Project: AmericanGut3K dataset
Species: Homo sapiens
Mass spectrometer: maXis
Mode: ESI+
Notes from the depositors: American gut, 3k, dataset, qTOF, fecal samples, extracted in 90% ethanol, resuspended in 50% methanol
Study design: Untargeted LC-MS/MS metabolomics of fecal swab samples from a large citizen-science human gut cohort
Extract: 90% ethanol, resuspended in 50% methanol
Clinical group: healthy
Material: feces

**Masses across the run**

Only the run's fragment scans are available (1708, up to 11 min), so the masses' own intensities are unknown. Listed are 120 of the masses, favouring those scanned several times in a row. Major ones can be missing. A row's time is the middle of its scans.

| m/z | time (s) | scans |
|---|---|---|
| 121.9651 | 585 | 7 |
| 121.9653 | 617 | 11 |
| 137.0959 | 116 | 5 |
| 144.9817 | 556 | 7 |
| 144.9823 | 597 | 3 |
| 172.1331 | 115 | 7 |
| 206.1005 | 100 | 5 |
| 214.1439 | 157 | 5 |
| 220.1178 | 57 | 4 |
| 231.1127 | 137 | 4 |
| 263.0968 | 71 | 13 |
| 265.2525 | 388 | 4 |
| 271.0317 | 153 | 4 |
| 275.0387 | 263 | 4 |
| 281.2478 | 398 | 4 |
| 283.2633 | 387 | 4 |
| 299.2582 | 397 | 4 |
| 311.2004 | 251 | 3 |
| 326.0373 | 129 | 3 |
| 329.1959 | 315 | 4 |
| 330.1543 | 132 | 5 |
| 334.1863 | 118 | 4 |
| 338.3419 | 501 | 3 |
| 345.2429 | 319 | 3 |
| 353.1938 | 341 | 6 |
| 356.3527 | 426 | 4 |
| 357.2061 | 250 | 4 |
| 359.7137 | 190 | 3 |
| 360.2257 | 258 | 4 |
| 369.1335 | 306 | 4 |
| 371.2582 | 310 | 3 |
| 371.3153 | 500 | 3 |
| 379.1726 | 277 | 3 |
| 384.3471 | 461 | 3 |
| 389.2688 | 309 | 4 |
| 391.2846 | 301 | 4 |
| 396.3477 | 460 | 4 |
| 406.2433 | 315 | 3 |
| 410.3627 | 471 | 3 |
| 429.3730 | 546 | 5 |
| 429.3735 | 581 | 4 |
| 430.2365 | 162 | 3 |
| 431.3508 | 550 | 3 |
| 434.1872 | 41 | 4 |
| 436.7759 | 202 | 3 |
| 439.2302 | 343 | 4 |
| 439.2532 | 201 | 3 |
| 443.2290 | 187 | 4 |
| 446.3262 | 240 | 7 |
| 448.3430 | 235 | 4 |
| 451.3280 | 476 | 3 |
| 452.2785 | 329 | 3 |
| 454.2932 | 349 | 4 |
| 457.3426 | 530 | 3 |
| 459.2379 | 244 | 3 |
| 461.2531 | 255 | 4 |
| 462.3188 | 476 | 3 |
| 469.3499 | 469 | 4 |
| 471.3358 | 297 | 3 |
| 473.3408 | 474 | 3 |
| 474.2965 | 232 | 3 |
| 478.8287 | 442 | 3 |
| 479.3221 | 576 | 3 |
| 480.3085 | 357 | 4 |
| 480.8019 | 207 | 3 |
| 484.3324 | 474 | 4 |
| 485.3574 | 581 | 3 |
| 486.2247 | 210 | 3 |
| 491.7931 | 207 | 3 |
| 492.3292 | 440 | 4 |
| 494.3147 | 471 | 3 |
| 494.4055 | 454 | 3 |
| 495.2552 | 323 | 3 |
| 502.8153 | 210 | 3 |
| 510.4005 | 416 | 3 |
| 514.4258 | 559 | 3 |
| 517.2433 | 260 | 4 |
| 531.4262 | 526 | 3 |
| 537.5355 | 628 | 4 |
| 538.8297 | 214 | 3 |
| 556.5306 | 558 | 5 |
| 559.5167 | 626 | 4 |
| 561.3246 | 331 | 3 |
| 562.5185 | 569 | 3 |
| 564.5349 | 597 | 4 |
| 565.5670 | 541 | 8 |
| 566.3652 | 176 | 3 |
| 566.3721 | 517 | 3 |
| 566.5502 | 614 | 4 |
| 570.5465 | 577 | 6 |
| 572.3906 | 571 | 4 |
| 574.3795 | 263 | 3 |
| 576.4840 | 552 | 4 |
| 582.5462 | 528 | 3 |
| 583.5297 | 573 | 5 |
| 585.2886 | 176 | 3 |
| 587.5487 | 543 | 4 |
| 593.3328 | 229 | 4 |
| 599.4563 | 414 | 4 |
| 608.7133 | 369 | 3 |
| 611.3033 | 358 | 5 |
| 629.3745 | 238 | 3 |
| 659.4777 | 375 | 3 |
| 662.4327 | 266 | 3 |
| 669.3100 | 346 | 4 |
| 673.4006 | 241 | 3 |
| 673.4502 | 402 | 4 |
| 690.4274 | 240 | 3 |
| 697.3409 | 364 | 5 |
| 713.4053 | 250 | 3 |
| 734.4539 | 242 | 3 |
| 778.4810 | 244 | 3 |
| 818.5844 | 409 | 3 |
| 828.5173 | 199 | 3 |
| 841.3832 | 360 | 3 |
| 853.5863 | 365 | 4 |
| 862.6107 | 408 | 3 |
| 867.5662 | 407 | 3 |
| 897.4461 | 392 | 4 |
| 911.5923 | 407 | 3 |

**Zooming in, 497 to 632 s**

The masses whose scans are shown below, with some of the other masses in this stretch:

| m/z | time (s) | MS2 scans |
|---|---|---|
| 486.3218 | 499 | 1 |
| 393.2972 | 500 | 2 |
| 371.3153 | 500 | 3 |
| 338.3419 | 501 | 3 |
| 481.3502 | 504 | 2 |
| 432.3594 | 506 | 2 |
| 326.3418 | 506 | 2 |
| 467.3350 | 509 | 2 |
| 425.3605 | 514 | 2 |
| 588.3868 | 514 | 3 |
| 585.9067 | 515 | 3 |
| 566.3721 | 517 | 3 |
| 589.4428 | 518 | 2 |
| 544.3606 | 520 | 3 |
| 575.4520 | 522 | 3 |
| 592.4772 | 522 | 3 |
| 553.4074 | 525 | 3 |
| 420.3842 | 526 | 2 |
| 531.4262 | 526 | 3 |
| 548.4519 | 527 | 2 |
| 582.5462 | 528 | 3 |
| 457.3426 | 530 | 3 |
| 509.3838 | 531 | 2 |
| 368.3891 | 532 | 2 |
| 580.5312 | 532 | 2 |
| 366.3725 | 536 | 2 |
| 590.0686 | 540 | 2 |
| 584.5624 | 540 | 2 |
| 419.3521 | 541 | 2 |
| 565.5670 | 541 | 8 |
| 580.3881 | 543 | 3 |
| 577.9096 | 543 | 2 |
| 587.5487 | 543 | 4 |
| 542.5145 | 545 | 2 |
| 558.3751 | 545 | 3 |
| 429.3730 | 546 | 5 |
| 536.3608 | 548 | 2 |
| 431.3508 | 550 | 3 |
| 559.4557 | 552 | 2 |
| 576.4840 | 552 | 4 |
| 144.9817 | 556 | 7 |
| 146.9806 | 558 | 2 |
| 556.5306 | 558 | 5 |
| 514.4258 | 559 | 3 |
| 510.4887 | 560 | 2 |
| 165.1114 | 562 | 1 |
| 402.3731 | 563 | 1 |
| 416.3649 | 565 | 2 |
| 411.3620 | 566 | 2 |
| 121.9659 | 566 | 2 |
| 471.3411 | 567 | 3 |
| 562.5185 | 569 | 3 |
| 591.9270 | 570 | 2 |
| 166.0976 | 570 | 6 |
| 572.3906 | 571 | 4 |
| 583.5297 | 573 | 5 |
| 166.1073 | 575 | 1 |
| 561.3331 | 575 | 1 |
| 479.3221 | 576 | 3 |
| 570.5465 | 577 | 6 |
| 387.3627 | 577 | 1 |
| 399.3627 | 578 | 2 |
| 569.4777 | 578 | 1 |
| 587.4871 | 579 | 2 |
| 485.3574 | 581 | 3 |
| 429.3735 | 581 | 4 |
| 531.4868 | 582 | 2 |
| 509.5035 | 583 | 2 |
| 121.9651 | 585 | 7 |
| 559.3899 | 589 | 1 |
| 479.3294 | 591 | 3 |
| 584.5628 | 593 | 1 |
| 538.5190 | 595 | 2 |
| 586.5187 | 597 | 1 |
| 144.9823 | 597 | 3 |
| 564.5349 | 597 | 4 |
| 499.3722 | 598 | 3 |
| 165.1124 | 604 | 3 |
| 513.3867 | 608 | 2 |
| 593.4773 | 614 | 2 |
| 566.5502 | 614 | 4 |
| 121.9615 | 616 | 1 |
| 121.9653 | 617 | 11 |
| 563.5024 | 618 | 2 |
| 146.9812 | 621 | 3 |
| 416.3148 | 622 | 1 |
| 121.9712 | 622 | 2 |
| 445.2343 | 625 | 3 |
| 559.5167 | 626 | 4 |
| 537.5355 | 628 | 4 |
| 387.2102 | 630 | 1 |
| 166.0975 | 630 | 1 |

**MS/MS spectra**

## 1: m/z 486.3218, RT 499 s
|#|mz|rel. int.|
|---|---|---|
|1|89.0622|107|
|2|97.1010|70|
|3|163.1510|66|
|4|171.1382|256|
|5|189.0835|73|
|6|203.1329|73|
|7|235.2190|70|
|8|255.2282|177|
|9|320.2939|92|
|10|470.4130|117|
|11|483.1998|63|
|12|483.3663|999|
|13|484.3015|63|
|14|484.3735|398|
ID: By mass alone: 171.1382 C10H19O2+, 97.1010 C7H13+.

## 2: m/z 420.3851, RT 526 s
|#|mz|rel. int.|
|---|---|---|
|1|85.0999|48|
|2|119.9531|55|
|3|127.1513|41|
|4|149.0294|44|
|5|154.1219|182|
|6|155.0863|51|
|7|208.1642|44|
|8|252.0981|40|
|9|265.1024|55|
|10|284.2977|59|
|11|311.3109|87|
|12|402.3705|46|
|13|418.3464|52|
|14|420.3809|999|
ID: Ion formula probably C27H50NO2+. A better scan would help confirm this.

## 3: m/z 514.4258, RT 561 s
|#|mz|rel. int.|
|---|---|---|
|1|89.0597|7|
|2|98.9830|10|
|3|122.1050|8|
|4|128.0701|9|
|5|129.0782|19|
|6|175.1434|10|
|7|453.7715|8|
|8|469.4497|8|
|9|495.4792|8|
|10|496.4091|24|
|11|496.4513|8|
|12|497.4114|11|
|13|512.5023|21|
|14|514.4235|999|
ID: Ion formula probably C33H56NO3+. A better scan would help confirm this.

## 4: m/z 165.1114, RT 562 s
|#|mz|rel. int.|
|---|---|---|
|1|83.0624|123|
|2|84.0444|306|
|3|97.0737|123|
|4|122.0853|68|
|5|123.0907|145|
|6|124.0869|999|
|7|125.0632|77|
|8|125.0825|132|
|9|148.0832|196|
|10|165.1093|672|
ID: Unknown.

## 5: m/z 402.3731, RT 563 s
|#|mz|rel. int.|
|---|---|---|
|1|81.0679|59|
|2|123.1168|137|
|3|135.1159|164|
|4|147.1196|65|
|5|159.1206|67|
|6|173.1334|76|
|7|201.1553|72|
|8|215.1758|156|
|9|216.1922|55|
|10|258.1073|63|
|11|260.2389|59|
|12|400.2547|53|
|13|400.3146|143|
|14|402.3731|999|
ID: Ion formula probably C27H48NO+.

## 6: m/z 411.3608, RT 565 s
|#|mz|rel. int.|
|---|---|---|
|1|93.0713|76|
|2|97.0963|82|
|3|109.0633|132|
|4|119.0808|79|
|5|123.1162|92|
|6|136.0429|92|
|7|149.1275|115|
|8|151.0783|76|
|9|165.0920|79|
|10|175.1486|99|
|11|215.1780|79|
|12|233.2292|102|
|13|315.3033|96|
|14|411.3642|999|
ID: Ion formula probably C29H47O+. A better scan would help confirm this.

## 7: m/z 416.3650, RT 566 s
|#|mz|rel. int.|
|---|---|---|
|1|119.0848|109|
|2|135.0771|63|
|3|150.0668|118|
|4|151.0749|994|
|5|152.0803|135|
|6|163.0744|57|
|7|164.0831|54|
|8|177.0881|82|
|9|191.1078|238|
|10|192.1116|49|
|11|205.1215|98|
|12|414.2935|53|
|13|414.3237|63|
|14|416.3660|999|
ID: By mass alone: 119.0848 C9H11+. Ranked ion formulas (unconfirmed): C24H51NO2P+ 0.11.

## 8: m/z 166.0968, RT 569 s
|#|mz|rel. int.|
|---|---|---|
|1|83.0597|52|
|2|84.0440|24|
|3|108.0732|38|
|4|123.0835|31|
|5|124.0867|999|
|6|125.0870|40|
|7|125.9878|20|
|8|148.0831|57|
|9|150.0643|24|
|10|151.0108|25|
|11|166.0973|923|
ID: C8H12N3O+; most likely C8H11N3O as [M+H]+. No structure assigned. A better scan would help confirm this. Estimated probability 0.79.
Peaks: m/z 83.0597 C4H7N2+ | m/z 124.0867 C6H10N3+ | m/z 166.0973 C8H12N3O+ precursor

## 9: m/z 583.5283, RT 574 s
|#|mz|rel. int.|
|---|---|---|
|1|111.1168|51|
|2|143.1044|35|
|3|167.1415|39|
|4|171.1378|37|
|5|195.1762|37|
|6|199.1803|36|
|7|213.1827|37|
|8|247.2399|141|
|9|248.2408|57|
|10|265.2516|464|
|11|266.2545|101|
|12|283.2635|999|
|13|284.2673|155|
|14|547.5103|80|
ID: The ion is C36H71O5+. A better scan would help confirm this. Estimated probability 0.95.
Peaks: m/z 111.1168 C8H15+ | m/z 265.2516 C18H33O+ | m/z 283.2635 C18H35O2+

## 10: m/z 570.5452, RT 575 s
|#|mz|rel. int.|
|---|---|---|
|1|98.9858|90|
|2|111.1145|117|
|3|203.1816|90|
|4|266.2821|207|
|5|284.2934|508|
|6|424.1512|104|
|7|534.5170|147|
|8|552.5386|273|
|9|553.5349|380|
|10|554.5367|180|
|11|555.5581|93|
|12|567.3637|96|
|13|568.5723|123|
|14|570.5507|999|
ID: Not annotated.

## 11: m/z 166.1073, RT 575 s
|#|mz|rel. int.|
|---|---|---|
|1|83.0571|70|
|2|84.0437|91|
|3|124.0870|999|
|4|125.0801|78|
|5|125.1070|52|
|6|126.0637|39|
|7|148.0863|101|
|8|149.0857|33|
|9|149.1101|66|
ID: By mass alone: 124.0870 C6H10N3+.

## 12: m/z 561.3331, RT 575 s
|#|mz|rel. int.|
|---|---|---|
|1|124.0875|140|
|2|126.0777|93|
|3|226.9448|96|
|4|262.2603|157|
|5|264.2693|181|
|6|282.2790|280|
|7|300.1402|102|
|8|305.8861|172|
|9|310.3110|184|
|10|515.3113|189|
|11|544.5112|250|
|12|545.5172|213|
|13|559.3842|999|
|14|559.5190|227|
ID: No confident match or formula.

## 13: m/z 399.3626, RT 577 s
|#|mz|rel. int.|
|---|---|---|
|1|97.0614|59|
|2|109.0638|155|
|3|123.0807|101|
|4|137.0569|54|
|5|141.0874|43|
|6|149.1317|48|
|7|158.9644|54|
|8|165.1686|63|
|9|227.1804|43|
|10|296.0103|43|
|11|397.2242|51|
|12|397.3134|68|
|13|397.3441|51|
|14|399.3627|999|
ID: Ion formula probably C28H47O+.

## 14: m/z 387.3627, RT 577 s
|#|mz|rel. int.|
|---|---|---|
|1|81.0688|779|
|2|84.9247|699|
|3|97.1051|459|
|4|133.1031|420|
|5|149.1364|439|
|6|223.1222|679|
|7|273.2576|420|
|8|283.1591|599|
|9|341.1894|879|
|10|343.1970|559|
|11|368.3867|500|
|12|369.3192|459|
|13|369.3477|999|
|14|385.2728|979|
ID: The ion is C27H47O+. A better scan would help confirm this.

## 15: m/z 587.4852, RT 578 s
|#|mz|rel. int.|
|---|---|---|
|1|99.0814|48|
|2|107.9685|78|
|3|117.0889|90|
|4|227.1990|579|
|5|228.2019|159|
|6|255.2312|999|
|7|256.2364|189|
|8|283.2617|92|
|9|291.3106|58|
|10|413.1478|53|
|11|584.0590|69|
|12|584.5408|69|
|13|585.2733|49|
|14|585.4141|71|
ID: Ion formula probably C34H67O7+. A better scan would help confirm this. Estimated probability 0.81.
Peaks: m/z 255.2312 C16H31O2+ | m/z 283.2617 C18H35O2+

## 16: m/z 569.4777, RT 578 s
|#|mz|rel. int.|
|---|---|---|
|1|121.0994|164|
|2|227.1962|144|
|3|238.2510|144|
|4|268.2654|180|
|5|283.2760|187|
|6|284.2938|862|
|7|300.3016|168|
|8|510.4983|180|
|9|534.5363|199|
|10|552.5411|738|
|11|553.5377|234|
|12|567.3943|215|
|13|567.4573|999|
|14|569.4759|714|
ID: Ion formula probably C34H65O6+. Another ion of the same compound would help confirm this. Much of the strong signal is not assigned to this ion.

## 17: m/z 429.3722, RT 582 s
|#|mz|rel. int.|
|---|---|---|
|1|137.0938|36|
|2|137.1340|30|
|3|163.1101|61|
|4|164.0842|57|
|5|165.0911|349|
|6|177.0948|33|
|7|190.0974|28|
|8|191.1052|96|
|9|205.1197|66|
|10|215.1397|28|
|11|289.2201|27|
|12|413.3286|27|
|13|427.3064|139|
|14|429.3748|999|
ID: The ion is C29H49O2+. A better scan would help confirm this.

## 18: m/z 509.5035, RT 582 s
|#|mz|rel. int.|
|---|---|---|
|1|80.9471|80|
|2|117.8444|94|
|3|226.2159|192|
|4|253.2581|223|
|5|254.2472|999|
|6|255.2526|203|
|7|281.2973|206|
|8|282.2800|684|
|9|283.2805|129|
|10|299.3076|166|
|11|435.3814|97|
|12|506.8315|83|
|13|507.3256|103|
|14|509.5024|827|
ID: Ion formula probably C32H65N2O2+.

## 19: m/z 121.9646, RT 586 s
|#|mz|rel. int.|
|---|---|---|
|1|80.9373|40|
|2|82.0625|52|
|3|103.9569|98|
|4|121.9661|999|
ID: Likely inorganic or metal-containing ion. Estimated probability 0.80.

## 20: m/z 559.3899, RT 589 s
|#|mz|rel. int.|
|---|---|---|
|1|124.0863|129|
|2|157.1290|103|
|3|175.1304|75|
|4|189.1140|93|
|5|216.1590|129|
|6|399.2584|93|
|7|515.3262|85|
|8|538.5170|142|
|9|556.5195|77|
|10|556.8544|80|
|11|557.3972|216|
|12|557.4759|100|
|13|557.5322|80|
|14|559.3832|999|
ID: By mass alone: 124.0863 C6H10N3+.

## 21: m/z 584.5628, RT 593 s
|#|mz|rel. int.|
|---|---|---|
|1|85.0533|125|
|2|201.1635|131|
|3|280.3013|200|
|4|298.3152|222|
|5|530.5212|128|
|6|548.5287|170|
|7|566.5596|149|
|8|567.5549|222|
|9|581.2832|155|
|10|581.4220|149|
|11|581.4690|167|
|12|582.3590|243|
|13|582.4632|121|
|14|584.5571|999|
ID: The ion is C36H74NO4+. A better scan would help confirm this.

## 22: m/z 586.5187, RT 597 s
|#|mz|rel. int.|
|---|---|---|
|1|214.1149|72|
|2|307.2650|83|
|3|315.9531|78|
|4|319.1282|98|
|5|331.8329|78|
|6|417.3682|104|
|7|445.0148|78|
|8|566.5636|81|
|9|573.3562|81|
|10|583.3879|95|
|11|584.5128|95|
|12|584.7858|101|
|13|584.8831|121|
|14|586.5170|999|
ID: Ion formula probably C38H68NO3+. A better scan would help confirm this.

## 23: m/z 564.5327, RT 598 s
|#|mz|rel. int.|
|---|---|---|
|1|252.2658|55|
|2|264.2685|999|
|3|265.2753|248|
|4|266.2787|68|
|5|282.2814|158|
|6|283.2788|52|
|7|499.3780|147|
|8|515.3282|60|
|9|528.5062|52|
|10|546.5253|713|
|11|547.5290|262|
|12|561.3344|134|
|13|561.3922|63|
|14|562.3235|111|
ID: Tentatively the lipid Cer 36:2;O2 (C36H69NO3, [M+H]+). Estimated probability 0.56.
Peaks: m/z 264.2685 C18H34N+ | m/z 546.5253 C36H68NO2+

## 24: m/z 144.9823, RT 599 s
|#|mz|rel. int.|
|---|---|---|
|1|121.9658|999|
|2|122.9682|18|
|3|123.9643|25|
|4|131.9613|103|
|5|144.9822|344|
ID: Likely inorganic or metal-containing ion. Estimated probability 0.80.

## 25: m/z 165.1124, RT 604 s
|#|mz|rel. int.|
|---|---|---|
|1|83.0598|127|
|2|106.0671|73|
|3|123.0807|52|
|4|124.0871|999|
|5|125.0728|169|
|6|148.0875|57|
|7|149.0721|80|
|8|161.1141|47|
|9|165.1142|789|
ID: By mass alone: 124.0871 C6H10N3+, 83.0598 C4H7N2+.

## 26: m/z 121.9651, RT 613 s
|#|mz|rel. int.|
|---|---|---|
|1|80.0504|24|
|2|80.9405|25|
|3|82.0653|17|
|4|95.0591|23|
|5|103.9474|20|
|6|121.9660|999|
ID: Likely inorganic or metal-containing ion. A better scan would help confirm this. Estimated probability 0.74.

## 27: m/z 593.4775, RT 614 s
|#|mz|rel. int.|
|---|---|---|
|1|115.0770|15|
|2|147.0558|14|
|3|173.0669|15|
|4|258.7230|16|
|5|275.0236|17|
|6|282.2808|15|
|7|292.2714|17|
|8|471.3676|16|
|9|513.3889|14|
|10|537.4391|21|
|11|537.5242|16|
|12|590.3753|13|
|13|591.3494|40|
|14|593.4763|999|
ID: Ion formula probably C36H65O6+. A better scan would help confirm this.

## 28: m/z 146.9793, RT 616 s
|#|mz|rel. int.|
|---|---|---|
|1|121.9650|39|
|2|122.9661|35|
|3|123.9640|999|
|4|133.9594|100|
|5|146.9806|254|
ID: Likely inorganic or metal-containing ion. Estimated probability 0.80.

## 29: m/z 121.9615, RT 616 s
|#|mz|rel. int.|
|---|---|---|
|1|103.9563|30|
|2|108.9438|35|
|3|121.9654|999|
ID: Likely inorganic or metal-containing ion. A better scan would help confirm this. Estimated probability 0.53.

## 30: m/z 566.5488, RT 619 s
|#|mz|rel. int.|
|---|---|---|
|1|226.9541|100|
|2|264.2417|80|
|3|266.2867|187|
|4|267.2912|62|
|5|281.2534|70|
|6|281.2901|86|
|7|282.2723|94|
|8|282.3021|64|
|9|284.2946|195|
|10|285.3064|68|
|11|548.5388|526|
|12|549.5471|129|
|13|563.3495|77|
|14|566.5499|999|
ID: C36H72NO3+; most likely C36H71NO3 as [M+H]+. No structure assigned.

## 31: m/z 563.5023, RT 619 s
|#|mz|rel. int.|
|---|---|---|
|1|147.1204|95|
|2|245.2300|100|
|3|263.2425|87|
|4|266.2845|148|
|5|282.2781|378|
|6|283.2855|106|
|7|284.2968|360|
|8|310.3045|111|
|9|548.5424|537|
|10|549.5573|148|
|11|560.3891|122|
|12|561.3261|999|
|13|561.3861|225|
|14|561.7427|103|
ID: Ion formula probably C36H67O4+. A better scan would help confirm this. Much of the strong signal is not assigned to this ion.

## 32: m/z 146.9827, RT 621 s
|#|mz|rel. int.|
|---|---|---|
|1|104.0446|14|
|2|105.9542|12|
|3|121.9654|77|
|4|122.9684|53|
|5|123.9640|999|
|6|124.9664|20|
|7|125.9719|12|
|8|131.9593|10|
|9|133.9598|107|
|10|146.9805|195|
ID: Likely inorganic or metal-containing ion. Estimated probability 0.80.

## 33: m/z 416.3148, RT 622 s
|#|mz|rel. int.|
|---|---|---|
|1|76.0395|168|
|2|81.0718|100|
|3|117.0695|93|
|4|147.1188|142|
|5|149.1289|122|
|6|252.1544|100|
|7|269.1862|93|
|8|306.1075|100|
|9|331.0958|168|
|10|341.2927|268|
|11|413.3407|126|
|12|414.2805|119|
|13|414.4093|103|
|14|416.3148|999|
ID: Tentatively Glycolithocholic acid, CC(CCC(=O)NCC(=O)O)C1CCC2C3CCC4CC(O)CCC4(C)C3CCC12C or a related isomer (C26H43NO4, [M+H-H2O]+).

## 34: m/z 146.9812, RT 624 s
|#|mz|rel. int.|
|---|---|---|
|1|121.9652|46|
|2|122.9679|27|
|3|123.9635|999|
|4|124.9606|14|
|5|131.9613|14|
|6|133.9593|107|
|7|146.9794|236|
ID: Likely inorganic or metal-containing ion. Estimated probability 0.80.

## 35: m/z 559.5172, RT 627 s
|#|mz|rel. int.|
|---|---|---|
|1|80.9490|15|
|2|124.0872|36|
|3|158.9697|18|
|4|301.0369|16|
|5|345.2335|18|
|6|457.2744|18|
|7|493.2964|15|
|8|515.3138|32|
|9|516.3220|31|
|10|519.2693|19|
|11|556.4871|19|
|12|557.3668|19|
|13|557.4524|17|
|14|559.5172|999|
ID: Ion formula probably C34H68N2NaO2+. Another ion of the same compound would help confirm this.

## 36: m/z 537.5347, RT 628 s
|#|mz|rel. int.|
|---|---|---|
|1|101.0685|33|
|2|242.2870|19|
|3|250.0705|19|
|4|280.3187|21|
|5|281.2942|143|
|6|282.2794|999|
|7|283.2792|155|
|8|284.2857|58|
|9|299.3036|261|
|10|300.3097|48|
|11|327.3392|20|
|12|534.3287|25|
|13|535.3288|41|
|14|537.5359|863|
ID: C34H69N2O2+; most likely C34H68N2O2 as [M+H]+. No structure assigned. A better scan would help confirm this. Estimated probability 0.93.
Peaks: m/z 281.2942 C18H37N2+ | m/z 282.2794 C18H36NO+ | m/z 537.5359 C34H69N2O2+ precursor
Candidates for C34H68N2O2 [M+H]+, with the chance of each: N-[2-(hexadecanoylamino)ethyl]hexadecanamide, CCCCCCCCCCCCCCCC(=O)NCCNC(=O)CCCCCCCCCCCCCCC, p=0.45 | not listed, p=0.55

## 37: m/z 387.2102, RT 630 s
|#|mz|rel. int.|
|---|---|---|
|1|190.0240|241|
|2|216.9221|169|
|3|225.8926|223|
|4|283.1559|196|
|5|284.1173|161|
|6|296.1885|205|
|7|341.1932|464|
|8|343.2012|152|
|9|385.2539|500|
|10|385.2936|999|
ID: Ion formula probably C22H31N2O2S+. A better scan would help confirm this.

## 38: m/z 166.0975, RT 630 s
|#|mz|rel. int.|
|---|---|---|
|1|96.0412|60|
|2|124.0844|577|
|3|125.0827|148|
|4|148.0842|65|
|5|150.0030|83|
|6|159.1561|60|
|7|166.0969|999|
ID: The ion is C8H12N3O+. A better scan would help confirm this.

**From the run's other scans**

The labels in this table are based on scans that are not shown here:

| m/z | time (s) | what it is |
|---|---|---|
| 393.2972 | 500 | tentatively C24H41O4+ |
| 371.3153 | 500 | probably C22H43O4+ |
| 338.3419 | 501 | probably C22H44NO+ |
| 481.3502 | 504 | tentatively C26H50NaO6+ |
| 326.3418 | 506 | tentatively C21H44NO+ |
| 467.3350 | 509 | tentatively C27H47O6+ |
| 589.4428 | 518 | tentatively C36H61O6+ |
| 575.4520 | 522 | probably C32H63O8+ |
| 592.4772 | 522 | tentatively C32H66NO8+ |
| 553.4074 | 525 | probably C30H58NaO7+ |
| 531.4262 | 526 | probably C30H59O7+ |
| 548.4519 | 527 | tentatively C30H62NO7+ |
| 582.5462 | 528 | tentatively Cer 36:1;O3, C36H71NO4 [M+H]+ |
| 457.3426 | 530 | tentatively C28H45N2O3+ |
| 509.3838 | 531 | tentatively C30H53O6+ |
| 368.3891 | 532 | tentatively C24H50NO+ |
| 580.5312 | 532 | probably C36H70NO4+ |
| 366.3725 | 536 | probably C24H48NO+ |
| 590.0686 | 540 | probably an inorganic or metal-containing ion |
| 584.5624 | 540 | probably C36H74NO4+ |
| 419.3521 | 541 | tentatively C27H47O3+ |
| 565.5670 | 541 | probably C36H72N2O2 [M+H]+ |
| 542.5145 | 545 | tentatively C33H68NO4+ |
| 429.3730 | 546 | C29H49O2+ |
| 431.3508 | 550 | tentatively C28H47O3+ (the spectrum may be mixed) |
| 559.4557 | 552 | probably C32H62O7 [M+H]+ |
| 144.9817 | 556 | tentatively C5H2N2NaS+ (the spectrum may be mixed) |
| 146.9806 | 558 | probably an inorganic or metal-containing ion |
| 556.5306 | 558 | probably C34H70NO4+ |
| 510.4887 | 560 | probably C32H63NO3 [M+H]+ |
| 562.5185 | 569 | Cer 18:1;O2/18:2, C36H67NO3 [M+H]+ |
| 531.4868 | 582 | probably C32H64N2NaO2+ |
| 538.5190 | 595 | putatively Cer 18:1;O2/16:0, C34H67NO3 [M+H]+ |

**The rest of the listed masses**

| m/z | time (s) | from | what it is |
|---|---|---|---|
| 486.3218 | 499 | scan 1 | unassigned |
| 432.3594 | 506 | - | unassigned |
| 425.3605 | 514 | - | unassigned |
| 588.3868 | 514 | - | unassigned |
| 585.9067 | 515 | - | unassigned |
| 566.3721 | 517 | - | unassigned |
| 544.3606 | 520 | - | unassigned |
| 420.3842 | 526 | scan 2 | tentatively C27H50NO2+ |
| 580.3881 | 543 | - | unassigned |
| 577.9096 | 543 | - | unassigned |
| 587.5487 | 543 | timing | probably [M+Na]+ of the molecule that gives 565.5670 (C36H72N2O2) |
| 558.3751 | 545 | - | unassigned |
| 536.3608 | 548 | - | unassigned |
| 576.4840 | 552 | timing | probably [M+NH4]+ of the molecule that gives 559.4557 (C32H62O7) |
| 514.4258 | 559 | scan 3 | tentatively C33H56NO3+ |
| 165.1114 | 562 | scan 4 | unassigned |
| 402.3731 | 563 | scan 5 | tentatively C27H48NO+ |
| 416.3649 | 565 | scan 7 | unassigned |
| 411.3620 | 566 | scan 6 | tentatively C29H47O+ |
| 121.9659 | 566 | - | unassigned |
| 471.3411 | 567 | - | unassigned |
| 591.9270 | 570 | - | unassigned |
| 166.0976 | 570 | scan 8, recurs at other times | probably C8H11N3O [M+H]+ (perhaps background, or a peak's tail) |
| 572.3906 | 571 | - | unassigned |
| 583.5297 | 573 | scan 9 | probably C36H71O5+ |
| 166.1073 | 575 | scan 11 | unassigned |
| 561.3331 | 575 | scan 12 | unassigned |
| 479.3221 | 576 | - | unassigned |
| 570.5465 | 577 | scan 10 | unassigned |
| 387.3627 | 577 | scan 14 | probably C27H47O+ |
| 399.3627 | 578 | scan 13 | tentatively C28H47O+ |
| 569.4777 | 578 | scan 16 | tentatively C34H65O6+ (the spectrum may be mixed) |
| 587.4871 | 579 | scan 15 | tentatively C34H67O7+ |
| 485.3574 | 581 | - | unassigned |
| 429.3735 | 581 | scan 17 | probably C29H49O2+ |
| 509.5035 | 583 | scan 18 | tentatively C32H65N2O2+ |
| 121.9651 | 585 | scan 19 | probably an inorganic or metal-containing ion |
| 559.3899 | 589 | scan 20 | unassigned |
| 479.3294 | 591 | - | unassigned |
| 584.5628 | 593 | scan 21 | probably C36H74NO4+ |
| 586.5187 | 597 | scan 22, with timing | tentatively C38H68NO3+, though it may just be [M+Na]+ of the molecule that gives 564.5349 (tentatively Cer 36:2;O2) |
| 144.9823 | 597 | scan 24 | probably an inorganic or metal-containing ion |
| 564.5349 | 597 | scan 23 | tentatively Cer 36:2;O2, C36H69NO3 [M+H]+ |
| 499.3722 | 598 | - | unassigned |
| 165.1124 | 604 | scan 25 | unassigned |
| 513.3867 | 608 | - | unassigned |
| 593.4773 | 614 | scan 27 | tentatively C36H65O6+ |
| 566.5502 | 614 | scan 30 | probably C36H71NO3 [M+H]+ |
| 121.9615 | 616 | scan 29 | probably an inorganic or metal-containing ion |
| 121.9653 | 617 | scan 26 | probably an inorganic or metal-containing ion |
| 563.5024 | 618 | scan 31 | tentatively C36H67O4+ (the spectrum may be mixed) |
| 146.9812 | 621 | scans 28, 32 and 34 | probably an inorganic or metal-containing ion |
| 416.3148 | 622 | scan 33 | tentatively Glycolithocholic acid or an isomer, C26H43NO4 [M+H-H2O]+ |
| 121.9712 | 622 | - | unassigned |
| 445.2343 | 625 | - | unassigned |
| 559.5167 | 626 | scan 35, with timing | probably [M+Na]+ of the molecule that gives 537.5355 (C34H68N2O2) |
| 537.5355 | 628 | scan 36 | probably C34H68N2O2 [M+H]+ |
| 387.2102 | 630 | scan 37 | tentatively C22H31N2O2S+ |
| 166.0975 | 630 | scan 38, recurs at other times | probably C8H12N3O+ (perhaps background, or a peak's tail) |

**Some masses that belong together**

- At 541 s, 2 masses probably come from one molecule, C36H72N2O2: 565.5670 [M+H]+ and 587.5487 [M+Na]+.
- At 552 s, 2 masses probably come from one molecule, C32H62O7: 559.4557 [M+H]+ and 576.4840 [M+NH4]+.
- At 628 s, 2 masses probably come from one molecule, C34H68N2O2: 537.5355 [M+H]+ and 559.5167 [M+Na]+.